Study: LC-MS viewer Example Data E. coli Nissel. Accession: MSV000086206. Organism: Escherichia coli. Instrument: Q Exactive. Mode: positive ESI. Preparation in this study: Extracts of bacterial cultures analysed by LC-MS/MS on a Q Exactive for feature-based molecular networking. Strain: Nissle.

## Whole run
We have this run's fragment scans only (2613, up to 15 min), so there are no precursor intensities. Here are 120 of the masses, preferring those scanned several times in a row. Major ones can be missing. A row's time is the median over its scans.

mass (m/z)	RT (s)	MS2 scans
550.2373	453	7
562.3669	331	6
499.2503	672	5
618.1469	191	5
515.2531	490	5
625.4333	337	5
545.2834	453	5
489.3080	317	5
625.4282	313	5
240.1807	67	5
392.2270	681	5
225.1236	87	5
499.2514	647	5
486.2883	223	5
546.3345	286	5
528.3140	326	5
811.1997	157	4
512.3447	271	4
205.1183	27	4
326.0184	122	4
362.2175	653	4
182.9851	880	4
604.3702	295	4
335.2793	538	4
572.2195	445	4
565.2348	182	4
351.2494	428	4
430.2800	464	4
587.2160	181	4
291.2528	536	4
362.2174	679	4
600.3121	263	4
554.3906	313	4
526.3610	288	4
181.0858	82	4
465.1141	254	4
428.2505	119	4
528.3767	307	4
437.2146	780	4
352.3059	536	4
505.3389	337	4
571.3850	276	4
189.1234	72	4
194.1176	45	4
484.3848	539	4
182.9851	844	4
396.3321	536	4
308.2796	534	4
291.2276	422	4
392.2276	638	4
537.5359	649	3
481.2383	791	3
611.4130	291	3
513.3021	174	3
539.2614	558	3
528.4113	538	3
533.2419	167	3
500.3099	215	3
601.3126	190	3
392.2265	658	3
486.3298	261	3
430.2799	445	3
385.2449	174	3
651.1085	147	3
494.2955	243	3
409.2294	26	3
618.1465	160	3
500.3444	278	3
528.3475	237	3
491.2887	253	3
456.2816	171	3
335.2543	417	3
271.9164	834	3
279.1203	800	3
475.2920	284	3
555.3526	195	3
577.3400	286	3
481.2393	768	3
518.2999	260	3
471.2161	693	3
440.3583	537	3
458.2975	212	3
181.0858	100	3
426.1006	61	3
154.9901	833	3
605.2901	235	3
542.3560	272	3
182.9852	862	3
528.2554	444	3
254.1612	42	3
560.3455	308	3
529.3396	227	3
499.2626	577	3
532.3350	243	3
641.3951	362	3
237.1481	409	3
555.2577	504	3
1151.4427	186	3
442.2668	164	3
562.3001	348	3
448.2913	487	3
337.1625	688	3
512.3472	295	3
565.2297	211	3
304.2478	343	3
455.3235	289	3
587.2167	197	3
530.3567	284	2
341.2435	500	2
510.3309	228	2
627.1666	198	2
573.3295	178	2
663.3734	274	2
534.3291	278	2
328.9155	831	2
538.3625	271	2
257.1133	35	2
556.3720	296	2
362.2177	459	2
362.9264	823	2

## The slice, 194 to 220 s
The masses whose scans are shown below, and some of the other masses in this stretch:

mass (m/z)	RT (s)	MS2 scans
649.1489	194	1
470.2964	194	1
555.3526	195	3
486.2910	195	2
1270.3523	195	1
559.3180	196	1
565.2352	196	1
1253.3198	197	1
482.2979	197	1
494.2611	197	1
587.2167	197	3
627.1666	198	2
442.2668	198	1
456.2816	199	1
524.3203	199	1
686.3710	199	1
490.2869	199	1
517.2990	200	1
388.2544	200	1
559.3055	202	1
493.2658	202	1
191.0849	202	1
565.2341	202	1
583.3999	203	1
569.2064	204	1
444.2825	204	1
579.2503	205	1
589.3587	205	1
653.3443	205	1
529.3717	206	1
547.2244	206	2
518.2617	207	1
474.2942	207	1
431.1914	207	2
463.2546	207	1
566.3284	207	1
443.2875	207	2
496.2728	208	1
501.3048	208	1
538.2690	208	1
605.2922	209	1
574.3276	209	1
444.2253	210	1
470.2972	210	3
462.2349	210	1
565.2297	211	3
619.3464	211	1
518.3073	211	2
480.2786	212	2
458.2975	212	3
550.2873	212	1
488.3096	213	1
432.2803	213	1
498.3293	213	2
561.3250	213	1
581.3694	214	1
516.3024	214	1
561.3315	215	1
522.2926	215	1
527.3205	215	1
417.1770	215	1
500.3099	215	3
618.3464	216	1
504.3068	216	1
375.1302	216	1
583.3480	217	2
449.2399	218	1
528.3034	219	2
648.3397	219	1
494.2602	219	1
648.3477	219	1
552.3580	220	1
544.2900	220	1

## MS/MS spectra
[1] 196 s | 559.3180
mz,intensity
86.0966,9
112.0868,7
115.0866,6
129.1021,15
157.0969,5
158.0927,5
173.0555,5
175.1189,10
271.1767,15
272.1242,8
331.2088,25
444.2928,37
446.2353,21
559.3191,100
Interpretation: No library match. No formula scored well. Low-mass fragments fit 173.0555 C6H9N2O4+, 158.0927 C6H12N3O2+, 157.0969 C7H13N2O2+, 129.1021 C6H13N2O+, 115.0866 C5H11N2O+, 112.0868 C5H10N3+, 86.0966 C5H12N+. Often a marker: 86.0966 (leucine or isoleucine immonium); isomers are possible.

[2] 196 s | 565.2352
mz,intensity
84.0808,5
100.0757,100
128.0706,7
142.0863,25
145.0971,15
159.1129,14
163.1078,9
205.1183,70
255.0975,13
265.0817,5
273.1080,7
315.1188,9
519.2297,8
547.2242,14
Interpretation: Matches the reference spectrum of Aerobactin. Formula C22H36N4O13, ion [M+H]+, structure CC(=O)N(O)CCCCC(NC(=O)CC(O)(CC(=O)NC(CCCCN(O)C(C)=O)C(=O)O)C(=O)O)C(=O)O. Class: Organic acids and derivatives / Carboxylic acids and derivatives.
Peak assignments:
- 84.0808: C5H10N+
- 100.0757: C5H10NO+
- 128.0706: C6H10NO2+
- 142.0863: C7H12NO2+
- 145.0971: C6H13N2O2+
- 159.1129: C7H15N2O2+
- 163.1078: C6H15N2O3+
- 205.1183: C8H17N2O4+
- 255.0975: C11H15N2O5+
- 265.0817: C12H13N2O5+
- 273.1080: C11H17N2O6+
- 315.1188: C13H19N2O7+
- 519.2297: C21H35N4O11+ (CH2O2 lost)
- 547.2242: C22H35N4O12+ (H2O lost)

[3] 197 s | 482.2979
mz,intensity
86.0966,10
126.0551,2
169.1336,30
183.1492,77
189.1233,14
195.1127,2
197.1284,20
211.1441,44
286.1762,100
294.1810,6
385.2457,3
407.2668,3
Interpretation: Likely formula C23H39N5O6 ([M+H]+, ion C23H40N5O6+). (p = 1.00). Likely class: Polypeptides.
Candidates for C23H39N5O6 [M+H]+, with the chance of each:
- CC(C)CC(NC(=O)C1CCCN1C(=O)C(NC(=O)C1CCCN1)C(C)C)C(=O)NCC(=O)O (in silico) (12%)
- CCC(C)C(NC(=O)C1CCCN1C(=O)C(NC(=O)C1CCCN1)C(C)C)C(=O)NCC(=O)O (in silico) (7%)
- none of these (81%)
Peak assignments:
- 86.0966: C5H12N+
- 169.1336: C9H17N2O+
- 183.1492: C10H19N2O+
- 189.1233: C8H17N2O3+
- 197.1284: C10H17N2O2+
- 211.1441: C11H19N2O2+
- 286.1762: C13H24N3O4+
- 294.1810: C15H24N3O3+

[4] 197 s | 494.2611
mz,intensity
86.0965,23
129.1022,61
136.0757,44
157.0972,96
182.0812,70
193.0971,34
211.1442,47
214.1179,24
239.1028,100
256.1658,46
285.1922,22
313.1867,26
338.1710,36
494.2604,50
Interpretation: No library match. Candidate ion formulas, none certain: C23H36N5O7+ 0.65. If right, neutral C23H35N5O7, [M+H]+. Assuming C23H36N5O7+: fragments: 338.1710 C16H24N3O5+, 313.1867 C14H25N4O4+, 285.1922 C13H25N4O3+, 256.1658 C12H22N3O3+, 239.1028 C11H15N2O4+, 214.1179 C9H16N3O3+, 211.1442 C11H19N2O2+, 193.0971 C10H13N2O2+, 182.0812 C9H12NO3+, 157.0972 C7H13N2O2+, 136.0757 C8H10NO+, 129.1022 C6H13N2O+, 86.0965 C5H12N+.

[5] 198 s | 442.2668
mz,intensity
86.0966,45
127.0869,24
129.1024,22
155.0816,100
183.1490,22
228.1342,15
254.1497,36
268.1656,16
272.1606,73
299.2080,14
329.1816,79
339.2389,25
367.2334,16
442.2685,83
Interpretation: Likely formula C20H35N5O6 ([M+H]+, ion C20H36N5O6+). (p = 0.98). Likely class: Polypeptides.
Peak assignments:
- 86.0966: C5H12N+
- 127.0869: C6H11N2O+
- 129.1024: C6H13N2O+
- 155.0816: C7H11N2O2+
- 183.1490: C10H19N2O+
- 228.1342: C10H18N3O3+
- 254.1497: C12H20N3O3+
- 268.1656: C13H22N3O3+
- 272.1606: C12H22N3O4+
- 299.2080: C14H27N4O3+
- 329.1816: C14H25N4O5+
- 339.2389: C17H31N4O3+
- 367.2334: C18H31N4O4+ (C2H5NO2 lost)
- 442.2685: C20H36N5O6+ (precursor)

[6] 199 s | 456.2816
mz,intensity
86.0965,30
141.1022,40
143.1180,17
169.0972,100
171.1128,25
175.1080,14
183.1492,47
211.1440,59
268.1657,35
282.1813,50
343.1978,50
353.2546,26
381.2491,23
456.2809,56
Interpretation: Likely formula C21H37N5O6 ([M+H]+, ion C21H38N5O6+). (p = 0.99). Likely class: Polypeptides.
Peak assignments:
- 86.0965: C5H12N+
- 141.1022: C7H13N2O+
- 143.1180: C7H15N2O+
- 169.0972: C8H13N2O2+
- 171.1128: C8H15N2O2+
- 175.1080: C7H15N2O3+
- 183.1492: C10H19N2O+
- 211.1440: C11H19N2O2+
- 268.1657: C13H22N3O3+
- 282.1813: C14H24N3O3+
- 343.1978: C15H27N4O5+
- 353.2546: C18H33N4O3+
- 381.2491: C19H33N4O4+ (C2H5NO2 lost)
- 456.2809: C21H38N5O6+ (precursor)

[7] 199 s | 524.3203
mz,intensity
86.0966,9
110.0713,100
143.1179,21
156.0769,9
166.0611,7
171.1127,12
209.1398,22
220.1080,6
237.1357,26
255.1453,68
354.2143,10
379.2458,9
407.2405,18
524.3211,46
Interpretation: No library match. No formula scored well. Low-mass fragments fit 171.1127 C8H15N2O2+, 156.0769 C6H10N3O2+, 143.1179 C7H15N2O+, 110.0713 C5H8N3+, 86.0966 C5H12N+. Often a marker: 110.0713 (histidine immonium); isomers are possible.

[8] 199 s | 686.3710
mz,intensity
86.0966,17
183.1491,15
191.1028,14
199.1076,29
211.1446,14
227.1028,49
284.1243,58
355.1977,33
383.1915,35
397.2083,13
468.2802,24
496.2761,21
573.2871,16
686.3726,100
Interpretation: Likely formula C30H51N7O11 ([M+H]+, ion C30H52N7O11+). (p = 0.94). Likely class: Polypeptides.
Peak assignments:
- 86.0966: C5H12N+
- 183.1491: C10H19N2O+
- 191.1028: C7H15N2O4+
- 199.1076: C9H15N2O3+
- 211.1446: C11H19N2O2+
- 227.1028: C10H15N2O4+
- 284.1243: C12H18N3O5+
- 355.1977: C16H27N4O5+
- 397.2083: C18H29N4O6+
- 468.2802: C21H42NO10+
- 573.2871: C24H41N6O10+
- 686.3726: C30H52N7O11+ (precursor)

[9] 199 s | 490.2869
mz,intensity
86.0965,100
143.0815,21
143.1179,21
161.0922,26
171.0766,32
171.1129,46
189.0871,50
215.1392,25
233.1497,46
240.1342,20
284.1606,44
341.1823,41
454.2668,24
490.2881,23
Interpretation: Likely formula C21H39N5O8 ([M+H]+, ion C21H40N5O8+). (p = 0.99).
Peak assignments:
- 86.0965: C5H12N+
- 143.0815: C6H11N2O2+
- 143.1179: C7H15N2O+
- 161.0922: C6H13N2O3+
- 171.0766: C7H11N2O3+
- 171.1129: C8H15N2O2+
- 189.0871: C7H13N2O4+
- 215.1392: C10H19N2O3+
- 233.1497: C10H21N2O4+
- 240.1342: C11H18N3O3+
- 284.1606: C13H22N3O4+
- 341.1823: C15H25N4O5+
- 454.2668: C21H36N5O6+ (2 H2O lost)
- 490.2881: C21H40N5O8+ (precursor)

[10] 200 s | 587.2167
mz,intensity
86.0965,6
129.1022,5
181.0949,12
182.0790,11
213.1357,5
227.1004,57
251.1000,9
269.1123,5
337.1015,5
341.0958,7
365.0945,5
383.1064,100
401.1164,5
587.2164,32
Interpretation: Elutes with scan 2, and the two masses fit one molecule, C22H36N4O13, as [M+H]+ there and [M+Na]+ here. [M+Na]+ of C22H36N4O13, probably Aerobactin, CC(=O)N(O)CCCCC(NC(=O)CC(O)(CC(=O)NC(CCCCN(O)C(C)=O)C(=O)O)C(=O)O)C(=O)O. (p = 0.73). Likely class: Carboxylic acids and derivatives.
Candidates for C22H36N4O13 [M+Na]+, with the chance of each:
- Aerobactin, CC(=O)N(O)CCCCC(NC(=O)CC(O)(CC(=O)NC(CCCCN(O)C(C)=O)C(=O)O)C(=O)O)C(=O)O (73%)
- CC(=O)N(O)CCCCC(NC(=O)CC(O)(CC(=O)O)C(=O)NC(CCCCN(O)C(C)=O)C(=O)O)C(=O)O (in silico) (3%)
- none of these (24%)
Peak assignments:
- 86.0965: C5H12N+
- 129.1022: C6H13N2O+
- 181.0949: C7H14N2NaO2+
- 182.0790: C7H13NNaO3+
- 213.1357: C12H18N2Na+
- 227.1004: C8H16N2NaO4+
- 251.1000: C10H16N2NaO4+
- 269.1123: C12H17N2O5+
- 337.1015: C13H18N2NaO7+
- 341.0958: C12H18N2NaO8+
- 383.1064: C14H20N2NaO9+
- 401.1164: C14H22N2NaO10+
- 587.2164: C22H36N4NaO13+ (precursor)

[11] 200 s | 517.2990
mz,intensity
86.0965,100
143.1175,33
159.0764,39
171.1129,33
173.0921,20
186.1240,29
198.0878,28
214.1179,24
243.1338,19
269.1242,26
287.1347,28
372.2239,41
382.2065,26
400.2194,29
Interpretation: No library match. No formula scored well. Low-mass fragments fit 173.0921 C7H13N2O3+, 171.1129 C8H15N2O2+, 159.0764 C6H11N2O3+, 143.1175 C7H15N2O+, 86.0965 C5H12N+. Often a marker: 86.0965 (leucine or isoleucine immonium); isomers are possible.

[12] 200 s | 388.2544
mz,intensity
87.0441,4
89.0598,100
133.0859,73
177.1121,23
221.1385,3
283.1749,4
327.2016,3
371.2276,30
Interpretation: Octaethylene glycol, OCCOCCOCCOCCOCCOCCOCCOCCO; C16H34O9, [M+NH4]+. No standard was run. (p = 0.92). Likely class: Organooxygen compounds.
Candidates for C16H34O9 [M+NH4]+, with the chance of each:
- Octaethylene glycol, OCCOCCOCCOCCOCCOCCOCCOCCO (92%)
- none of these (8%)
Peak assignments:
- 89.0598: C4H9O2+
- 133.0859: C6H13O3+
- 177.1121: C8H17O4+
- 371.2276: C16H35O9+ (NH3 lost)

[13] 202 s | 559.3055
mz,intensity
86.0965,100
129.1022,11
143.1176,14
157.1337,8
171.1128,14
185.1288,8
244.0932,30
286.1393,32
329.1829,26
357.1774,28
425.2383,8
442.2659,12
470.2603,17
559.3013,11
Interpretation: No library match. No formula scored well. Low-mass fragments fit 171.1128 C8H15N2O2+, 157.1337 C8H17N2O+, 143.1176 C7H15N2O+, 129.1022 C6H13N2O+, 86.0965 C5H12N+. Often a marker: 86.0965 (leucine or isoleucine immonium); isomers are possible.

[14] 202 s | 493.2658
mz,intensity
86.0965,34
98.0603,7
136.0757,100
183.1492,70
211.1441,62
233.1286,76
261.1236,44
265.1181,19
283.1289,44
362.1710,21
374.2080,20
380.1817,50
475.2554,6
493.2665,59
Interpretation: Likely formula C24H36N4O7 ([M+H]+, ion C24H37N4O7+). (p = 1.00). Likely class: Polypeptides.
Candidates for C24H36N4O7 [M+H]+, with the chance of each:
- CC(C)CC(N)C(=O)N1CCCC1C(=O)NC(Cc1ccc(O)cc1)C(=O)NC(C(=O)O)C(C)O (in silico) (9%)
- CCC(C)C(N)C(=O)N1CCCC1C(=O)NC(Cc1ccc(O)cc1)C(=O)NC(C(=O)O)C(C)O (in silico) (4%)
- none of these (87%)
Peak assignments:
- 86.0965: C5H12N+
- 98.0603: C5H8NO+
- 136.0757: C8H10NO+
- 183.1492: C10H19N2O+
- 211.1441: C11H19N2O2+
- 233.1286: C13H17N2O2+
- 261.1236: C14H17N2O3+
- 265.1181: C13H17N2O4+
- 283.1289: C13H19N2O5+
- 362.1710: C18H24N3O5+
- 374.2080: C20H28N3O4+
- 380.1817: C18H26N3O6+
- 475.2554: C24H35N4O6+ (H2O lost)
- 493.2665: C24H37N4O7+ (precursor)

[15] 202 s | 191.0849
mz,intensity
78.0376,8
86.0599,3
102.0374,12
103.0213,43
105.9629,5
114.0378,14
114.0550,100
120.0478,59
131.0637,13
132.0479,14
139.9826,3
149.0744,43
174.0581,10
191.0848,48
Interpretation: Composition C7H15N2O2S+; not identified further. (p = 1.00). Likely class: Carboxylic acids and derivatives.
Peak assignments:
- 78.0376: C2H8NS+
- 102.0374: C4H8NS+ (C3H7NO2 lost)
- 103.0213: C4H7OS+ (C3H8N2O lost)
- 114.0378: C5H8NS+ (C2H7NO2 lost)
- 114.0550: C5H8NO2+ (C2H7NS lost)
- 120.0478: C4H10NOS+ (C3H5NO lost)
- 131.0637: C5H11N2S+ (C2H4O2 lost)
- 132.0479: C5H10NOS+ (C2H5NO lost)
- 149.0744: C5H13N2OS+ (C2H2O lost)
- 174.0581: C7H12NO2S+ (NH3 lost)
- 191.0848: C7H15N2O2S+ (precursor)

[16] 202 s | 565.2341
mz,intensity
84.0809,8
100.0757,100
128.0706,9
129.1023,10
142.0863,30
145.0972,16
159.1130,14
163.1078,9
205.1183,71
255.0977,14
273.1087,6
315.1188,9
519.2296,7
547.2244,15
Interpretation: C22H36N4O13, seen as [M+H]+. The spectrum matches Aerobactin, CC(=O)N(O)CCCCC(NC(=O)CC(O)(CC(=O)NC(CCCCN(O)C(C)=O)C(=O)O)C(=O)O)C(=O)O (MSI level 2). Belongs to Carboxylic acids and derivatives.
Peak assignments:
- 84.0809: C5H10N+
- 100.0757: C5H10NO+
- 128.0706: C6H10NO2+
- 142.0863: C7H12NO2+
- 145.0972: C6H13N2O2+
- 159.1130: C7H15N2O2+
- 163.1078: C6H15N2O3+
- 205.1183: C8H17N2O4+
- 255.0977: C11H15N2O5+
- 273.1087: C11H17N2O6+
- 315.1188: C13H19N2O7+
- 519.2296: C21H35N4O11+ (CH2O2 lost)
- 547.2244: C22H35N4O12+ (H2O lost)

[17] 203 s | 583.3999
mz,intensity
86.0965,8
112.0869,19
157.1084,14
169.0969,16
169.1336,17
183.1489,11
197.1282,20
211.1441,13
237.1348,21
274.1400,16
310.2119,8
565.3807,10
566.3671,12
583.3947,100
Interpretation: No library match. No formula scored well. Low-mass fragments fit 169.1336 C9H17N2O+, 169.0969 C8H13N2O2+, 157.1084 C6H13N4O+, 112.0869 C5H10N3+, 86.0965 C5H12N+. Often a marker: 86.0965 (leucine or isoleucine immonium); isomers are possible.

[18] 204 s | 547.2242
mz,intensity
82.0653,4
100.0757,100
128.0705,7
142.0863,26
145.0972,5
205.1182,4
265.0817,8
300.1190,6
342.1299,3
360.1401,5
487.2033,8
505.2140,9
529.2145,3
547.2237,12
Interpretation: Elutes with scan 16, and together they fit one molecule, C22H36N4O13, as [M+H]+ there and [M+H-H2O]+ here. The ion is then C22H35N4O12+.
Peak assignments:
- 82.0653: C5H8N+
- 100.0757: C5H10NO+
- 128.0705: C6H10NO2+
- 142.0863: C7H12NO2+
- 145.0972: C6H13N2O2+
- 205.1182: C8H17N2O4+
- 265.0817: C12H13N2O5+
- 300.1190: C12H18N3O6+
- 342.1299: C14H20N3O7+
- 360.1401: C14H22N3O8+
- 487.2033: C20H31N4O10+ (C2H4O2 lost)
- 505.2140: C20H33N4O11+ (C2H2O lost)
- 529.2145: C22H33N4O11+ (H2O lost)
- 547.2237: C22H35N4O12+ (precursor)

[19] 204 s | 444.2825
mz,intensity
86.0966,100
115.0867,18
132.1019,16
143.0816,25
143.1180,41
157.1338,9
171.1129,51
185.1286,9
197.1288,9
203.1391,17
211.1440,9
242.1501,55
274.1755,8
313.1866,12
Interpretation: Likely formula C20H37N5O6 ([M+H]+, ion C20H38N5O6+). (p = 0.93). Likely class: Polypeptides.
Peak assignments:
- 86.0966: C5H12N+
- 115.0867: C5H11N2O+
- 132.1019: C6H14NO2+
- 143.0816: C6H11N2O2+
- 143.1180: C7H15N2O+
- 157.1338: C8H17N2O+
- 171.1129: C8H15N2O2+
- 185.1286: C9H17N2O2+
- 197.1288: C10H17N2O2+
- 203.1391: C9H19N2O3+
- 211.1440: C11H19N2O2+
- 242.1501: C11H20N3O3+
- 274.1755: C12H24N3O4+
- 313.1866: C14H25N4O4+

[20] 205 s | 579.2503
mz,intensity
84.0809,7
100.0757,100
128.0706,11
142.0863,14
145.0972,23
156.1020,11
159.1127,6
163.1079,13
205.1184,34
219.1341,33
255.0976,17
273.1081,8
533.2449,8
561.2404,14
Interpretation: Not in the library, but it fragments like Aerobactin (CC(=O)N(O)CCCCC(NC(=O)CC(O)(CC(=O)NC(CCCCN(O)C(C)=O)C(=O)O)C(=O)O)C(=O)O) offset by +14.0157 = +CH2. 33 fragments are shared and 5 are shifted. Likely C23H38N4O13, observed as [M+H]+. Most simply one more CH2 (methylated form or homolog), position undetermined. Treat the relationship as a lead only.
Peak assignments:
- 84.0809: C5H10N+
- 100.0757: C5H10NO+
- 128.0706: C6H10NO2+
- 142.0863: C7H12NO2+
- 145.0972: C6H13N2O2+
- 156.1020: C8H14NO2+
- 159.1127: C7H15N2O2+
- 163.1079: C6H15N2O3+
- 205.1184: C8H17N2O4+
- 219.1341: C9H19N2O4+
- 255.0976: C11H15N2O5+
- 273.1081: C11H17N2O6+
- 533.2449: C22H37N4O11+ (CH2O2 lost)
- 561.2404: C23H37N4O12+ (H2O lost)

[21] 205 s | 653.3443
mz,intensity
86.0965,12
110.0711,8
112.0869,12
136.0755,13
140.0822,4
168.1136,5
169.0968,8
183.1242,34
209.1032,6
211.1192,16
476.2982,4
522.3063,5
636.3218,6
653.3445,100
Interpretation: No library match. No formula scored well. Low-mass fragments fit 169.0968 C8H13N2O2+, 168.1136 C8H14N3O+, 140.0822 C6H10N3O+, 136.0755 C8H10NO+, 112.0869 C5H10N3+, 110.0711 C5H8N3+, 86.0965 C5H12N+. Often a marker: 136.0755 (tyrosine immonium), 110.0711 (histidine immonium), 86.0965 (leucine or isoleucine immonium); isomers are possible.

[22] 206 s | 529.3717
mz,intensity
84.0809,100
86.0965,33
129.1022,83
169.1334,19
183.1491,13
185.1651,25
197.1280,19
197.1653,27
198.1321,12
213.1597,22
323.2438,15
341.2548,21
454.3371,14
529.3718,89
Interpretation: Likely formula C25H48N6O6 ([M+H]+, ion C25H49N6O6+). (p = 0.99).
Peak assignments:
- 84.0809: C5H10N+
- 86.0965: C5H12N+
- 129.1022: C6H13N2O+
- 169.1334: C9H17N2O+
- 183.1491: C10H19N2O+
- 185.1651: C10H21N2O+
- 197.1280: C10H17N2O2+
- 197.1653: C11H21N2O+
- 213.1597: C11H21N2O2+
- 341.2548: C17H33N4O3+
- 529.3718: C25H49N6O6+ (precursor)

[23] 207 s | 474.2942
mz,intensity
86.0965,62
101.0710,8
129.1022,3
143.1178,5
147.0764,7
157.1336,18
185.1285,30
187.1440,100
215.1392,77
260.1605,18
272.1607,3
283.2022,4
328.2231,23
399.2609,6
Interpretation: Likely formula C21H39N5O7 ([M+H]+, ion C21H40N5O7+). (p = 1.00).
Peak assignments:
- 86.0965: C5H12N+
- 101.0710: C4H9N2O+
- 143.1178: C7H15N2O+
- 147.0764: C5H11N2O3+
- 157.1336: C8H17N2O+
- 185.1285: C9H17N2O2+
- 187.1440: C9H19N2O2+
- 215.1392: C10H19N2O3+
- 260.1605: C11H22N3O4+
- 328.2231: C16H30N3O4+
- 399.2609: C19H35N4O5+ (C2H5NO2 lost)

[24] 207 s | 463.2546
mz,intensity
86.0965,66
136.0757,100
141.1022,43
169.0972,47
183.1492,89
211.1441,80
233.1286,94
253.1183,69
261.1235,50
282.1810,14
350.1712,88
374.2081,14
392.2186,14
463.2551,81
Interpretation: Likely formula C23H34N4O6 ([M+H]+, ion C23H35N4O6+). (p = 1.00). Likely class: Polypeptides.
Peak assignments:
- 86.0965: C5H12N+
- 136.0757: C8H10NO+
- 141.1022: C7H13N2O+
- 169.0972: C8H13N2O2+
- 183.1492: C10H19N2O+
- 211.1441: C11H19N2O2+
- 233.1286: C13H17N2O2+
- 253.1183: C12H17N2O4+
- 261.1235: C14H17N2O3+
- 282.1810: C14H24N3O3+
- 350.1712: C17H24N3O5+
- 374.2081: C20H28N3O4+ (C3H7NO2 lost)
- 392.2186: C20H30N3O5+ (C3H5NO lost)
- 463.2551: C23H35N4O6+ (precursor)

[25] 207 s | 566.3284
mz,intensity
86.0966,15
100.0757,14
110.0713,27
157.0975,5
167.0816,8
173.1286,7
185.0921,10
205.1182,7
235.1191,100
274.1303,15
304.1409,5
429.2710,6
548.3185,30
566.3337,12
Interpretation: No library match. Candidate ion formulas, none certain: C26H44N7O7+ 0.08. Mass differences fit H2O to 548.3185. Low-mass fragments fit 173.1286 C8H17N2O2+, 167.0816 C8H11N2O2+, 110.0713 C5H8N3+, 100.0757 C5H10NO+, 86.0966 C5H12N+. Often a marker: 110.0713 (histidine immonium); isomers are possible.

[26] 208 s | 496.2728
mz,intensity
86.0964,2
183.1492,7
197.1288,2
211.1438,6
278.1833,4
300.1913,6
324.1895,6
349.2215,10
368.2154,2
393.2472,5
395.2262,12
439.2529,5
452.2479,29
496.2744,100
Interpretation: Likely formula C21H39N5O7 ([M+Na]+, ion C21H39N5NaO7+). Another ion of the same compound would help confirm this. (p = 0.76).
Peak assignments:
- 86.0964: C5H12N+
- 183.1492: C10H19N2O+
- 197.1288: C10H17N2O2+
- 211.1438: C11H19N2O2+
- 300.1913: C14H26N3O4+
- 324.1895: C14H27N3NaO4+
- 368.2154: C16H31N3NaO5+
- 393.2472: C18H34N4NaO4+
- 395.2262: C17H32N4NaO5+
- 439.2529: C19H36N4NaO6+ (C2H3NO lost)
- 452.2479: C19H35N5NaO6+ (C2H4O lost)
- 496.2744: C21H39N5NaO7+ (precursor)

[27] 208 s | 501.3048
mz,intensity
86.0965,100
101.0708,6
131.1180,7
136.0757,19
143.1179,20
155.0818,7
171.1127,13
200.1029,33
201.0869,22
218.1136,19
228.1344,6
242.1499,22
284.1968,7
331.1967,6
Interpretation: Likely formula C22H40N6O7 ([M+H]+, ion C22H41N6O7+). (p = 0.94).
Peak assignments:
- 86.0965: C5H12N+
- 101.0708: C4H9N2O+
- 131.1180: C6H15N2O+
- 136.0757: C8H10NO+
- 143.1179: C7H15N2O+
- 155.0818: C7H11N2O2+
- 171.1127: C8H15N2O2+
- 200.1029: C8H14N3O3+
- 201.0869: C8H13N2O4+
- 218.1136: C8H16N3O4+
- 228.1344: C10H18N3O3+
- 242.1499: C11H20N3O3+
- 284.1968: C14H26N3O3+
- 331.1967: C14H27N4O5+

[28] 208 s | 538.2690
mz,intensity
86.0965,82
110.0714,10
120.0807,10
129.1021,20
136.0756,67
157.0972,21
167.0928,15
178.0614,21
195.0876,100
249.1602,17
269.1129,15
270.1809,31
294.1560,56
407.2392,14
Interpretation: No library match. No formula scored well. Low-mass fragments fit 167.0928 C7H11N4O+, 157.0972 C7H13N2O2+, 136.0756 C8H10NO+, 129.1021 C6H13N2O+, 120.0807 C8H10N+, 110.0714 C5H8N3+, 86.0965 C5H12N+. Often a marker: 136.0756 (tyrosine immonium), 86.0965 (leucine or isoleucine immonium); isomers are possible.

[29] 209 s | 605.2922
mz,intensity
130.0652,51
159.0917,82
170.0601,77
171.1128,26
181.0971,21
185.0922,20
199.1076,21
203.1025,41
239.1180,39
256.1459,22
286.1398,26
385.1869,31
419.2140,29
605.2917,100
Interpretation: Likely formula C28H40N6O9 ([M+H]+, ion C28H41N6O9+). (p = 0.91). Likely class: Polypeptides.
Candidates for C28H40N6O9 [M+H]+, with the chance of each:
- CC(O)C(NC(=O)C(NC(=O)C(NC(=O)C1CCCN1C(=O)C(N)Cc1c[nH]c2ccccc12)C(C)O)C(C)O)C(=O)O (in silico) (21%)
- none of these (79%)
Peak assignments:
- 130.0652: C9H8N+
- 159.0917: C10H11N2+
- 170.0601: C11H8NO+
- 171.1128: C8H15N2O2+
- 181.0971: C9H13N2O2+
- 185.0922: C8H13N2O3+
- 199.1076: C9H15N2O3+
- 203.1025: C8H15N2O4+
- 239.1180: C15H15N2O+
- 256.1459: C17H20O2+•
- 286.1398: C12H20N3O5+
- 419.2140: C17H31N4O8+
- 605.2917: C28H41N6O9+ (precursor)

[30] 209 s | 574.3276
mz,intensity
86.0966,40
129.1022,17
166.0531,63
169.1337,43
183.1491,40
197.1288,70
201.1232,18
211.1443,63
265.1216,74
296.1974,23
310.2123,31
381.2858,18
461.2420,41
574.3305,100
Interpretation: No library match. No formula scored well. Low-mass fragments fit 169.1337 C9H17N2O+, 129.1022 C6H13N2O+, 86.0966 C5H12N+. Often a marker: 86.0966 (leucine or isoleucine immonium); isomers are possible.

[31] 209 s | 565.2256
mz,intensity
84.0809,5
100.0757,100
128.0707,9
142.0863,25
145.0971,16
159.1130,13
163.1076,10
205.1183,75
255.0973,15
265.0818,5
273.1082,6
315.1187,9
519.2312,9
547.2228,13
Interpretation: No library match. Candidate ion formulas, none certain: C24H33N6O10+ 0.23. Low-mass fragments fit 163.1076 C6H15N2O3+, 159.1130 C7H15N2O2+, 145.0971 C6H13N2O2+, 142.0863 C7H12NO2+, 128.0707 C6H10NO2+, 100.0757 C5H10NO+, 84.0809 C5H10N+.

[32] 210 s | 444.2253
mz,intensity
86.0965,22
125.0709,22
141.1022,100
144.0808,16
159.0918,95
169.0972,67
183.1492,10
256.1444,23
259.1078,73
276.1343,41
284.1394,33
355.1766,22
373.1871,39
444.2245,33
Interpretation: Likely formula C22H29N5O5 ([M+H]+, ion C22H30N5O5+). (p = 0.99). Likely class: Polypeptides.
Candidates for C22H29N5O5 [M+H]+, with the chance of each:
- CC(N)C(=O)N1CCCC1C(=O)NC(Cc1c[nH]c2ccccc12)C(=O)NC(C)C(=O)O (in silico) (21%)
- none of these (79%)
Peak assignments:
- 86.0965: C5H12N+
- 125.0709: C6H9N2O+
- 141.1022: C7H13N2O+
- 144.0808: C10H10N+
- 159.0918: C10H11N2+
- 169.0972: C8H13N2O2+
- 183.1492: C10H19N2O+
- 256.1444: C15H18N3O+
- 259.1078: C14H15N2O3+
- 276.1343: C14H18N3O3+
- 284.1394: C16H18N3O2+
- 355.1766: C19H23N4O3+ (C3H7NO2 lost)
- 373.1871: C19H25N4O4+ (C3H5NO lost)
- 444.2245: C22H30N5O5+ (precursor)

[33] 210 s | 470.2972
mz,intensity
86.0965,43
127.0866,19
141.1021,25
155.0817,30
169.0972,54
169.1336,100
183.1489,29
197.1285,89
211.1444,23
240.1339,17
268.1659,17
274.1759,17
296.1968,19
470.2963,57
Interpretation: Likely formula C22H39N5O6 ([M+H]+, ion C22H40N5O6+). (p = 0.93). Likely class: Polypeptides.
Peak assignments:
- 86.0965: C5H12N+
- 127.0866: C6H11N2O+
- 141.1021: C7H13N2O+
- 155.0817: C7H11N2O2+
- 169.0972: C8H13N2O2+
- 169.1336: C9H17N2O+
- 183.1489: C10H19N2O+
- 197.1285: C10H17N2O2+
- 211.1444: C11H19N2O2+
- 240.1339: C11H18N3O3+
- 268.1659: C13H22N3O3+
- 274.1759: C12H24N3O4+
- 296.1968: C15H26N3O3+
- 470.2963: C22H40N5O6+ (precursor)

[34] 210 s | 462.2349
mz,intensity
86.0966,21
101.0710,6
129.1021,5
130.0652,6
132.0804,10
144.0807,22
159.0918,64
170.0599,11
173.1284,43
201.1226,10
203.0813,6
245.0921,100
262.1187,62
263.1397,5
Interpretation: Likely formula C22H31N5O6 ([M+H]+, ion C22H32N5O6+). (p = 0.98). Likely class: Polypeptides.
Peak assignments:
- 86.0966: C5H12N+
- 101.0710: C4H9N2O+
- 129.1021: C6H13N2O+
- 130.0652: C9H8N+
- 132.0804: C9H10N+
- 144.0807: C10H10N+
- 159.0918: C10H11N2+
- 170.0599: C11H8NO+
- 173.1284: C8H17N2O2+
- 201.1226: C9H17N2O3+
- 203.0813: C11H11N2O2+
- 245.0921: C13H13N2O3+
- 262.1187: C13H16N3O3+
- 263.1397: C14H19N2O3+

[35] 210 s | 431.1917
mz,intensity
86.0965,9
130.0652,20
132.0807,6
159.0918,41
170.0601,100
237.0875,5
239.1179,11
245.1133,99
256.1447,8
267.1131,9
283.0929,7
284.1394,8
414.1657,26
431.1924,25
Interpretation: Tentatively NC(Cc1c[nH]c2ccccc12)C(=O)N1CCCC1C(=O)NC(CCC(=O)O)C(=O)O or a related isomer (C21H26N4O6, [M+H]+). (p = 0.57).
Peak assignments:
- 86.0965: C5H12N+
- 130.0652: C9H8N+
- 132.0807: C9H10N+
- 159.0918: C10H11N2+
- 170.0601: C11H8NO+
- 237.0875: C11H13N2O4+
- 239.1179: C15H15N2O+
- 245.1133: C10H17N2O5+
- 256.1447: C15H18N3O+
- 267.1131: C16H15N2O2+
- 283.0929: C12H15N2O6+
- 284.1394: C16H18N3O2+
- 414.1657: C21H24N3O6+ (NH3 lost)
- 431.1924: C21H27N4O6+ (precursor)

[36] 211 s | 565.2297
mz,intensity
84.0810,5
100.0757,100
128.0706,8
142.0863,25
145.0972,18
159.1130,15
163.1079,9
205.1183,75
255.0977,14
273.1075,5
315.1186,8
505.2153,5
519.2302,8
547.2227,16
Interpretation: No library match. Candidate ion formulas, none certain: C29H33N4O8+ 0.32. Low-mass fragments fit 163.1079 C6H15N2O3+, 159.1130 C7H15N2O2+, 145.0972 C6H13N2O2+, 142.0863 C7H12NO2+, 128.0706 C6H10NO2+, 100.0757 C5H10NO+.

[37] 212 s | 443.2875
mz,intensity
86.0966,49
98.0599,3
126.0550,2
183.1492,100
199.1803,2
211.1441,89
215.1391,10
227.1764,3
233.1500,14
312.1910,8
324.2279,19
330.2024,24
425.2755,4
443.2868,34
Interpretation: Likely formula C21H38N4O6 ([M+H]+, ion C21H39N4O6+). (p = 0.98). Likely class: Polypeptides.
Candidates for C21H38N4O6 [M+H]+, with the chance of each:
- CCC(C)C(N)C(=O)N1CCCC1C(=O)NC(C(=O)NC(C(=O)O)C(C)O)C(C)CC (in silico) (6%)
- CCC(C)C(N)C(=O)N1CCCC1C(=O)NC(CC(C)C)C(=O)NC(C(=O)O)C(C)O (in silico) (4%)
- none of these (90%)
Peak assignments:
- 86.0966: C5H12N+
- 183.1492: C10H19N2O+
- 211.1441: C11H19N2O2+
- 215.1391: C10H19N2O3+
- 233.1500: C10H21N2O4+
- 312.1910: C15H26N3O4+
- 324.2279: C17H30N3O3+
- 330.2024: C15H28N3O5+
- 425.2755: C21H37N4O5+ (H2O lost)
- 443.2868: C21H39N4O6+ (precursor)

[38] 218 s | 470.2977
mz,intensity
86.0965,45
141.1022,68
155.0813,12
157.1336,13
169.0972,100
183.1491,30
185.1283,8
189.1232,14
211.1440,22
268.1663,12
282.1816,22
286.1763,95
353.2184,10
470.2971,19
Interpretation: Likely formula C22H39N5O6 ([M+H]+, ion C22H40N5O6+). (p = 0.76).
Peak assignments:
- 86.0965: C5H12N+
- 141.1022: C7H13N2O+
- 155.0813: C7H11N2O2+
- 157.1336: C8H17N2O+
- 169.0972: C8H13N2O2+
- 183.1491: C10H19N2O+
- 185.1283: C9H17N2O2+
- 189.1232: C8H17N2O3+
- 211.1440: C11H19N2O2+
- 268.1663: C13H22N3O3+
- 282.1816: C14H24N3O3+
- 286.1763: C13H24N3O4+
- 353.2184: C17H29N4O4+
- 470.2971: C22H40N5O6+ (precursor)

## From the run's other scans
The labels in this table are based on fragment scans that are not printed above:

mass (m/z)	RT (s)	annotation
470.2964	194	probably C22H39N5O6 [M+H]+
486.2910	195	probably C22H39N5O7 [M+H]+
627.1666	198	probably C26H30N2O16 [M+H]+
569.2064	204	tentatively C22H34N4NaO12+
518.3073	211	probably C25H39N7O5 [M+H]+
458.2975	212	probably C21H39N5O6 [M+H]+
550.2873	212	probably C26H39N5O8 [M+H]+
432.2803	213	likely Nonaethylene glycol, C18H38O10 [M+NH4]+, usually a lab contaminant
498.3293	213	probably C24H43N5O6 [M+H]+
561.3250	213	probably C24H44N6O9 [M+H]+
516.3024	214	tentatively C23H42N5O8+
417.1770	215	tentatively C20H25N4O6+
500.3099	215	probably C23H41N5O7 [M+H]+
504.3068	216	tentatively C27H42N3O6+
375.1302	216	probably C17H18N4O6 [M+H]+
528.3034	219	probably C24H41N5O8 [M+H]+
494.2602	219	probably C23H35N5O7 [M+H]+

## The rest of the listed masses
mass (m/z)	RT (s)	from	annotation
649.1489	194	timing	probably [M+Na]+ of the molecule that gives 627.1666 (C26H30N2O16)
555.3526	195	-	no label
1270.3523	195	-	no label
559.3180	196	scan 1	no label
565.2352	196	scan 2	putatively Aerobactin, C22H36N4O13 [M+H]+
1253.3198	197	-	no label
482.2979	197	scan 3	probably C23H39N5O6 [M+H]+
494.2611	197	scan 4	no label
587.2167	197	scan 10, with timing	probably [M+Na]+ of the molecule that gives 565.2352 (putatively Aerobactin)
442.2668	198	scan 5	probably C20H35N5O6 [M+H]+
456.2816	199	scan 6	probably C21H37N5O6 [M+H]+
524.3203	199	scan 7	no label
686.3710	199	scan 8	probably C30H51N7O11 [M+H]+
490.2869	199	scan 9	probably C21H39N5O8 [M+H]+
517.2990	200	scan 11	no label
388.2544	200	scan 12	Octaethylene glycol, C16H34O9 [M+NH4]+, usually a lab contaminant
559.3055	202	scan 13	no label
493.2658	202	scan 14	probably C24H36N4O7 [M+H]+
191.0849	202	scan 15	C7H15N2O2S+
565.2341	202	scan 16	putatively Aerobactin, C22H36N4O13 [M+H]+
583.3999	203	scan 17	no label
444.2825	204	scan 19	probably C20H37N5O6 [M+H]+
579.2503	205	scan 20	probably C23H38N4O13 [M+H]+
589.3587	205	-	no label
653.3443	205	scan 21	no label
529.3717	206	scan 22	probably C25H48N6O6 [M+H]+
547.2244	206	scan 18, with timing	probably [M+H-H2O]+ of the molecule that gives 565.2341 (putatively Aerobactin)
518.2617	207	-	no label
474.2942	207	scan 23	probably C21H39N5O7 [M+H]+
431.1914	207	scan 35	tentatively NC(Cc1c[nH]c2ccccc12)C(=O)N1CCCC1C(=O)NC(CCC(=O)O)C(=O)O or an isomer, C21H26N4O6 [M+H]+
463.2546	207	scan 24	probably C23H34N4O6 [M+H]+
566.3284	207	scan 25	no label
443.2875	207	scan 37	probably C21H38N4O6 [M+H]+
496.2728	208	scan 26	probably C21H39N5O7 [M+Na]+
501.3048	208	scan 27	probably C22H40N6O7 [M+H]+
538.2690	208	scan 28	no label
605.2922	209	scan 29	probably C28H40N6O9 [M+H]+
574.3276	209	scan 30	no label
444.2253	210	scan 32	probably C22H29N5O5 [M+H]+
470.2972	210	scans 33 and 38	probably C22H39N5O6 [M+H]+
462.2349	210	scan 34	probably C22H31N5O6 [M+H]+
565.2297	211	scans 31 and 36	no label
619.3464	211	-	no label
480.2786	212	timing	probably [M+Na]+ of the molecule that gives 458.2975 (C21H39N5O6)
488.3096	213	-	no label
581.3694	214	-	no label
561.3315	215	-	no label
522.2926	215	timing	probably [M+Na]+ of the molecule that gives 500.3099 (C23H41N5O7)
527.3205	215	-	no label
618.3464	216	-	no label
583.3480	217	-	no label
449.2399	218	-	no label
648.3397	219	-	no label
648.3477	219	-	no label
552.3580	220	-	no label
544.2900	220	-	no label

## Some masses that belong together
- At 196 s, 2 masses probably come from one molecule, putatively Aerobactin (C22H36N4O13): 565.2352 [M+H]+ and 587.2167 [M+Na]+.
- At 198 s, 2 masses probably come from one molecule, C26H30N2O16: 627.1666 [M+H]+ and 649.1489 [M+Na]+.
- At 202 s, 2 masses probably come from one molecule, putatively Aerobactin (C22H36N4O13): 565.2341 [M+H]+ and 547.2244 [M+H-H2O]+.
- At 212 s, 2 masses probably come from one molecule, C21H39N5O6: 458.2975 [M+H]+ and 480.2786 [M+Na]+.
- At 215 s, 2 masses probably come from one molecule, C23H41N5O7: 500.3099 [M+H]+ and 522.2926 [M+Na]+.